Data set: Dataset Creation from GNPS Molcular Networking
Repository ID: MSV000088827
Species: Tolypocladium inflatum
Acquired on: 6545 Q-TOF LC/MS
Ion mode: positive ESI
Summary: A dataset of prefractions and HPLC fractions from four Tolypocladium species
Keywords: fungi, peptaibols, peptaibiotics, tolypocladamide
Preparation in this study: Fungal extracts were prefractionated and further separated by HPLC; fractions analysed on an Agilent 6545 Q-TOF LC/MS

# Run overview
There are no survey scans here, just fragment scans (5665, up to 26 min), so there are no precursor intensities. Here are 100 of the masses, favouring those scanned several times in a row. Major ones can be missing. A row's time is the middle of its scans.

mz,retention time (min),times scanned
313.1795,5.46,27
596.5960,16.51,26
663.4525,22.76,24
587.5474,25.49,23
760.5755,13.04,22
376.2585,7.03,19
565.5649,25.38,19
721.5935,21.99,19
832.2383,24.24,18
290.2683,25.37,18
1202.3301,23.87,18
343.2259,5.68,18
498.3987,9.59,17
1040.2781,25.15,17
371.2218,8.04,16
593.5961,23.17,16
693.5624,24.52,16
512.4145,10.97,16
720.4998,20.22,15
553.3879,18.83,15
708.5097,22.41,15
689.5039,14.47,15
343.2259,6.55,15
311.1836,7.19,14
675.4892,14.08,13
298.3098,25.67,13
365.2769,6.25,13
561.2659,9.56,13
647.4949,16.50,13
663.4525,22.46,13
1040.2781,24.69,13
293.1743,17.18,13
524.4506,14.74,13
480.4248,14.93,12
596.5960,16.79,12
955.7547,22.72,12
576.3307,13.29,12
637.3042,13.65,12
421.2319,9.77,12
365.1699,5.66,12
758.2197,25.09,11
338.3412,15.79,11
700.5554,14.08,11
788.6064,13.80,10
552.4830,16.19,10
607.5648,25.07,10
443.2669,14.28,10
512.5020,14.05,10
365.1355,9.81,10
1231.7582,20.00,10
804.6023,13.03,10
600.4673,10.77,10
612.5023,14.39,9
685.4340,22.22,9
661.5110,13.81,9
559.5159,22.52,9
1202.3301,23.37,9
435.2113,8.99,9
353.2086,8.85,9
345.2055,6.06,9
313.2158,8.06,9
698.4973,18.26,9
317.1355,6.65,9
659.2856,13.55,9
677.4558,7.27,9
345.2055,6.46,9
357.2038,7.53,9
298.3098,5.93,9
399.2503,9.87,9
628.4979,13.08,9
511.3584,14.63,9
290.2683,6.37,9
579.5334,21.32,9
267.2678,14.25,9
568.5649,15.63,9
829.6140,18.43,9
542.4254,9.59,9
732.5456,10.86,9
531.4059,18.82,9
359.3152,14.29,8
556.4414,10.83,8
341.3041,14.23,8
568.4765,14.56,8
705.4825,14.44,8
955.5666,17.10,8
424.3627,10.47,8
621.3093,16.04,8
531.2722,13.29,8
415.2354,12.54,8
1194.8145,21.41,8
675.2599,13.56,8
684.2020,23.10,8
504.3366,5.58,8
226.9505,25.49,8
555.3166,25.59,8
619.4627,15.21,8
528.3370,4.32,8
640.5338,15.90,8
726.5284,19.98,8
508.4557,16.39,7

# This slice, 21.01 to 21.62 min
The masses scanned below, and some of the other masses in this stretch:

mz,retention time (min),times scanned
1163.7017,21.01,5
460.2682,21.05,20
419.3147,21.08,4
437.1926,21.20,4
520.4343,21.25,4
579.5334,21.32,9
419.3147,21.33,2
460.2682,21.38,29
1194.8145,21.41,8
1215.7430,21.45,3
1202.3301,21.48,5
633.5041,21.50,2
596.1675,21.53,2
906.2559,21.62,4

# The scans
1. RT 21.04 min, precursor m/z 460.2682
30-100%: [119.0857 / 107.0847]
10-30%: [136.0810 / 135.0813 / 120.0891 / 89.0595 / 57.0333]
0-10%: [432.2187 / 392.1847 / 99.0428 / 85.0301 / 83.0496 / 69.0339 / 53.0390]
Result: Ion formula C26H38NO6+; adduct and structure open. This scan alone may not settle the call.
Peaks:
- 53.0390 C4H5+
- 57.0333 C3H5O+
- 69.0339 C4H5O+
- 83.0496 C5H7O+
- 107.0847 C8H11+
- 119.0857 C9H11+

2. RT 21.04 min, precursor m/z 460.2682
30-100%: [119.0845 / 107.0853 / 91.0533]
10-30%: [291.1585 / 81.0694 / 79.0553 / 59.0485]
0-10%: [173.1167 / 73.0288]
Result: Ion formula probably C26H38NO6+. This scan alone may not settle the call.
Peaks:
- 59.0485 C3H7O+
- 73.0288 C3H5O2+
- 81.0694 C6H9+
- 91.0533 C7H7+
- 107.0853 C8H11+
- 119.0845 C9H11+
- 173.1167 C9H17O3+
- 291.1585 C17H23O4+

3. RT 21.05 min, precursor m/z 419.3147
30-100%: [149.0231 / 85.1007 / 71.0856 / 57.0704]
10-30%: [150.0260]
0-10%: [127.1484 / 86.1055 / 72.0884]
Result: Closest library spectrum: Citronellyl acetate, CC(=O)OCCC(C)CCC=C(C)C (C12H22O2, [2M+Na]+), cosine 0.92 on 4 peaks; too weak to name it. Candidate ion formulas, none certain: C26H43O4+, score 0.83. Top candidate: [M+H]+ of C26H42O4. Assuming C26H43O4+: peaks explained: 149.0231 C8H5O3+, 85.1007 C6H13+, 71.0856 C5H11+, 57.0704 C4H9+.

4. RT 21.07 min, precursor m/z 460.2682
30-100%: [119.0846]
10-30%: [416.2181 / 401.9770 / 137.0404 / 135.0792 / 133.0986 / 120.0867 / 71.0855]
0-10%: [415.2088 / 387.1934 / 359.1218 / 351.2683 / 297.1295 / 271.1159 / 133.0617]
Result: Ion formula C26H38NO6+; adduct and structure open. This scan alone may not settle the call.
Peaks:
- 71.0855 C5H11+
- 119.0846 C9H11+
- 135.0792 C9H11O+
- 351.2683 C25H35O+
- 415.2088 C24H31O6+
- 416.2181 C24H32O6+•

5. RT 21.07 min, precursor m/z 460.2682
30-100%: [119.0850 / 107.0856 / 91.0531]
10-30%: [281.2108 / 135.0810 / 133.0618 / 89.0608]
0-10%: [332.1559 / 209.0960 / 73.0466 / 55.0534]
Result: Ion formula C26H38NO6+; adduct and structure open. This scan alone may not settle the call.
Peaks:
- 55.0534 C4H7+
- 91.0531 C7H7+
- 107.0856 C8H11+
- 119.0850 C9H11+
- 135.0810 C9H11O+
- 209.0960 C15H13O+
- 281.2108 C17H29O3+

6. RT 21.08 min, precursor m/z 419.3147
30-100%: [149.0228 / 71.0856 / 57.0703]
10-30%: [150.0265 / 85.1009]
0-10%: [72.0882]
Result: Neutral formula C26H42O4 ([M+H]+); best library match Diisononyl phthalate, SMILES CC(C)CCCCCCOC(=O)c1ccccc1C(=O)OCCCCCCC(C)C. Regioisomers cannot be ruled out by MS2. (Benzenoids / Benzene and substituted derivatives).
Peaks:
- 57.0703 C4H9+
- 71.0856 C5H11+
- 85.1009 C6H13+
- 149.0228 C8H5O3+

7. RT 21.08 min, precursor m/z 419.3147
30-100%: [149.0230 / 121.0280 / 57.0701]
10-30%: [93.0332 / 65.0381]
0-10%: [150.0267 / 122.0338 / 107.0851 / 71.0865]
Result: [M+H]+, C26H42O4, CC(C)CCCCCCOC(=O)c1ccccc1C(=O)OCCCCCCC(C)C, Diisononyl phthalate [level 2] Stereochemistry is not determined. (Benzene and substituted derivatives).
Peaks:
- 57.0701 C4H9+
- 65.0381 C5H5+
- 93.0332 C6H5O+
- 121.0280 C7H5O2+
- 149.0230 C8H5O3+

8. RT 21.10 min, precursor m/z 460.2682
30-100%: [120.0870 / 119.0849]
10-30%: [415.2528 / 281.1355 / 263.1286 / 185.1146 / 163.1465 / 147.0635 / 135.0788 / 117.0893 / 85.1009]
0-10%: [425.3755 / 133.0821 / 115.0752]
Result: Ion formula C26H38NO6+; adduct and structure open. This scan alone may not settle the call.

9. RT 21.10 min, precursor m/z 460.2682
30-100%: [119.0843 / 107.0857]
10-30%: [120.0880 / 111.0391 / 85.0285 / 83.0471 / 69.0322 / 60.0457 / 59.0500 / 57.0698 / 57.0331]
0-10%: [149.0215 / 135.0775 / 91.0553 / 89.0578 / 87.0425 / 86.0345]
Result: Ion formula C26H38NO6+; adduct and structure open. This scan alone may not settle the call.

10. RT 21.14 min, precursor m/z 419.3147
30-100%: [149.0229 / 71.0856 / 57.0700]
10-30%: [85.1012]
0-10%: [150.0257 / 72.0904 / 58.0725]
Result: [M+H]+ of Diisononyl phthalate (C26H42O4); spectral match. CC(C)CCCCCCOC(=O)c1ccccc1C(=O)OCCCCCCC(C)C Stereochemistry is not determined. Class: Benzenoids / Benzene and substituted derivatives.
Peaks:
- 57.0700 C4H9+
- 71.0856 C5H11+
- 85.1012 C6H13+
- 149.0229 C8H5O3+

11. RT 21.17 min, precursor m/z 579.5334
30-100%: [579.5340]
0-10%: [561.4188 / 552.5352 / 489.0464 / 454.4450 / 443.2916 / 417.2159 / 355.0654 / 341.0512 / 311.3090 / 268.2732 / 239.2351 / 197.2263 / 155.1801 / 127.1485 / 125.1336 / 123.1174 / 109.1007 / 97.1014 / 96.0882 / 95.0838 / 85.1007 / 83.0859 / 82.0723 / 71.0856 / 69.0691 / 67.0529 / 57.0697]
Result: Ion formula C37H71O4+; adduct and structure open. Likely class: Glycerolipids.
Peaks:
- 57.0697 C4H9+
- 69.0691 C5H9+
- 71.0856 C5H11+
- 83.0859 C6H11+
- 85.1007 C6H13+
- 97.1014 C7H13+
- 109.1007 C8H13+
- 123.1174 C9H15+
- 127.1485 C9H19+
- 155.1801 C11H23+
- 197.2263 C14H29+
- 239.2351 C16H31O+
- 579.5340 precursor

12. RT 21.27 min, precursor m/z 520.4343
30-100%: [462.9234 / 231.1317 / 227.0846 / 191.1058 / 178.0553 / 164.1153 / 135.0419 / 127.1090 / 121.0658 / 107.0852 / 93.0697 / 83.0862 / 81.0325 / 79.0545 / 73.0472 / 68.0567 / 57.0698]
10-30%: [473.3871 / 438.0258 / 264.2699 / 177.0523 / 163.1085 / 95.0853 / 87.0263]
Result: Ion formula probably C32H58NO4+. This scan alone may not settle the call.

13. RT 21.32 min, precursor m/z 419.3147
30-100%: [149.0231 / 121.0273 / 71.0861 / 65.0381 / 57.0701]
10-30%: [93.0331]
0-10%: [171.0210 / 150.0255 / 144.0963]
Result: [M+H]+ of Diisononyl phthalate (C26H42O4); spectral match. CC(C)CCCCCCOC(=O)c1ccccc1C(=O)OCCCCCCC(C)C A positional isomer or stereoisomer could give the same spectrum. Compound class: Benzenoids > Benzene and substituted derivatives.
Peaks:
- 57.0701 C4H9+
- 65.0381 C5H5+
- 71.0861 C5H11+
- 93.0331 C6H5O+
- 121.0273 C7H5O2+
- 149.0231 C8H5O3+

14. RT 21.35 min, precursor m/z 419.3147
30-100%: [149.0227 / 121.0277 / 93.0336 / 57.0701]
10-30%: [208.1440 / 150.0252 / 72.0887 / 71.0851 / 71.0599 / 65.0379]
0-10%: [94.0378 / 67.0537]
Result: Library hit: Diisononyl phthalate; C26H42O4; [M+H]+; CC(C)CCCCCCOC(=O)c1ccccc1C(=O)OCCCCCCC(C)C. Stereochemistry is not determined. Compound class: Benzenoids / Benzene and substituted derivatives.
Peaks:
- 57.0701 C4H9+
- 65.0379 C5H5+
- 71.0851 C5H11+
- 93.0336 C6H5O+
- 121.0277 C7H5O2+
- 149.0227 C8H5O3+

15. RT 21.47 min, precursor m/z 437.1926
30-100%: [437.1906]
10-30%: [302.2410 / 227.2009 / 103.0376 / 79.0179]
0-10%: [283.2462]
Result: Ion formula probably C24H30NaO6+. This scan alone may not settle the call.

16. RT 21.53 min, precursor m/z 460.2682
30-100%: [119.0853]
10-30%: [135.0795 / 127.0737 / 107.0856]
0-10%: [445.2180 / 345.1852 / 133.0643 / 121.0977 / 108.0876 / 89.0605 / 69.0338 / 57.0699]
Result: Ion formula probably C26H38NO6+. This scan alone may not settle the call.
Peaks:
- 57.0699 C4H9+
- 69.0338 C4H5O+
- 107.0856 C8H11+
- 119.0853 C9H11+
- 133.0643 C9H9O+
- 135.0795 C9H11O+
- 345.1852 C24H25O2+

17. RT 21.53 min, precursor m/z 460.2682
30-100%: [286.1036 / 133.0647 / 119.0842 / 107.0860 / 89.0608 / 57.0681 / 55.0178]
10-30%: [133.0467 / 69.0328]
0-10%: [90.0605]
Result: Ion formula probably C26H38NO6+. This scan alone may not settle the call.

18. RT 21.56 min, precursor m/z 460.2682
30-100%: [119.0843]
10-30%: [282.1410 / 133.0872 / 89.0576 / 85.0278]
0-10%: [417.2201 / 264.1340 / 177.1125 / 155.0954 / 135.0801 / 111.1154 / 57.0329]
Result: Ion formula probably C26H38NO6+. This scan alone may not settle the call.
Peaks:
- 57.0329 C3H5O+
- 85.0278 C4H5O2+
- 119.0843 C9H11+

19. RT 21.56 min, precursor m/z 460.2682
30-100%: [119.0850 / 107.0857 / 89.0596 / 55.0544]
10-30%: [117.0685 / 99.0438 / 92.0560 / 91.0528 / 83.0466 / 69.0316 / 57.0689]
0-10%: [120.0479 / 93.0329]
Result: Ion formula probably C26H38NO6+. This scan alone may not settle the call.
Peaks:
- 55.0544 C4H7+
- 57.0689 C4H9+
- 93.0329 C6H5O+
- 99.0438 C5H7O2+
- 107.0857 C8H11+
- 119.0850 C9H11+

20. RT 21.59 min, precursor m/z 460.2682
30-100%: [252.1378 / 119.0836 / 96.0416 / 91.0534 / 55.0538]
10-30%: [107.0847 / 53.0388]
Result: Ion formula probably C26H38NO6+. This scan alone may not settle the call.
Peaks:
- 53.0388 C4H5+
- 55.0538 C4H7+
- 91.0534 C7H7+
- 107.0847 C8H11+
- 252.1378 C17H18NO+

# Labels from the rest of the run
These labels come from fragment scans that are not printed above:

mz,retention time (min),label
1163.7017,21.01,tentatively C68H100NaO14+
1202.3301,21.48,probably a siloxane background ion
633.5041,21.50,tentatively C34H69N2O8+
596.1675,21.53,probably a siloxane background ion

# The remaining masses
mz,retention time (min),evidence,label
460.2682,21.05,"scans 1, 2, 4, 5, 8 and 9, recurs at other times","probably C26H38NO6+ (perhaps background, or a peak's tail)"
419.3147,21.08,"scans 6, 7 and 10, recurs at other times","putatively Diisononyl phthalate or an isomer, C26H42O4 [M+H]+, usually a lab contaminant (perhaps background, or a peak's tail)"
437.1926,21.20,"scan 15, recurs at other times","tentatively C24H30NaO6+ (perhaps background, or a peak's tail)"
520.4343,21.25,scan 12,tentatively C32H58NO4+
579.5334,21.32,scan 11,C37H71O4+
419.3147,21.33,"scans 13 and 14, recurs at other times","putatively Diisononyl phthalate or an isomer, C26H42O4 [M+H]+, usually a lab contaminant (perhaps background, or a peak's tail)"
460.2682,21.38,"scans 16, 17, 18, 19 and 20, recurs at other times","tentatively C26H38NO6+ (perhaps background, or a peak's tail)"
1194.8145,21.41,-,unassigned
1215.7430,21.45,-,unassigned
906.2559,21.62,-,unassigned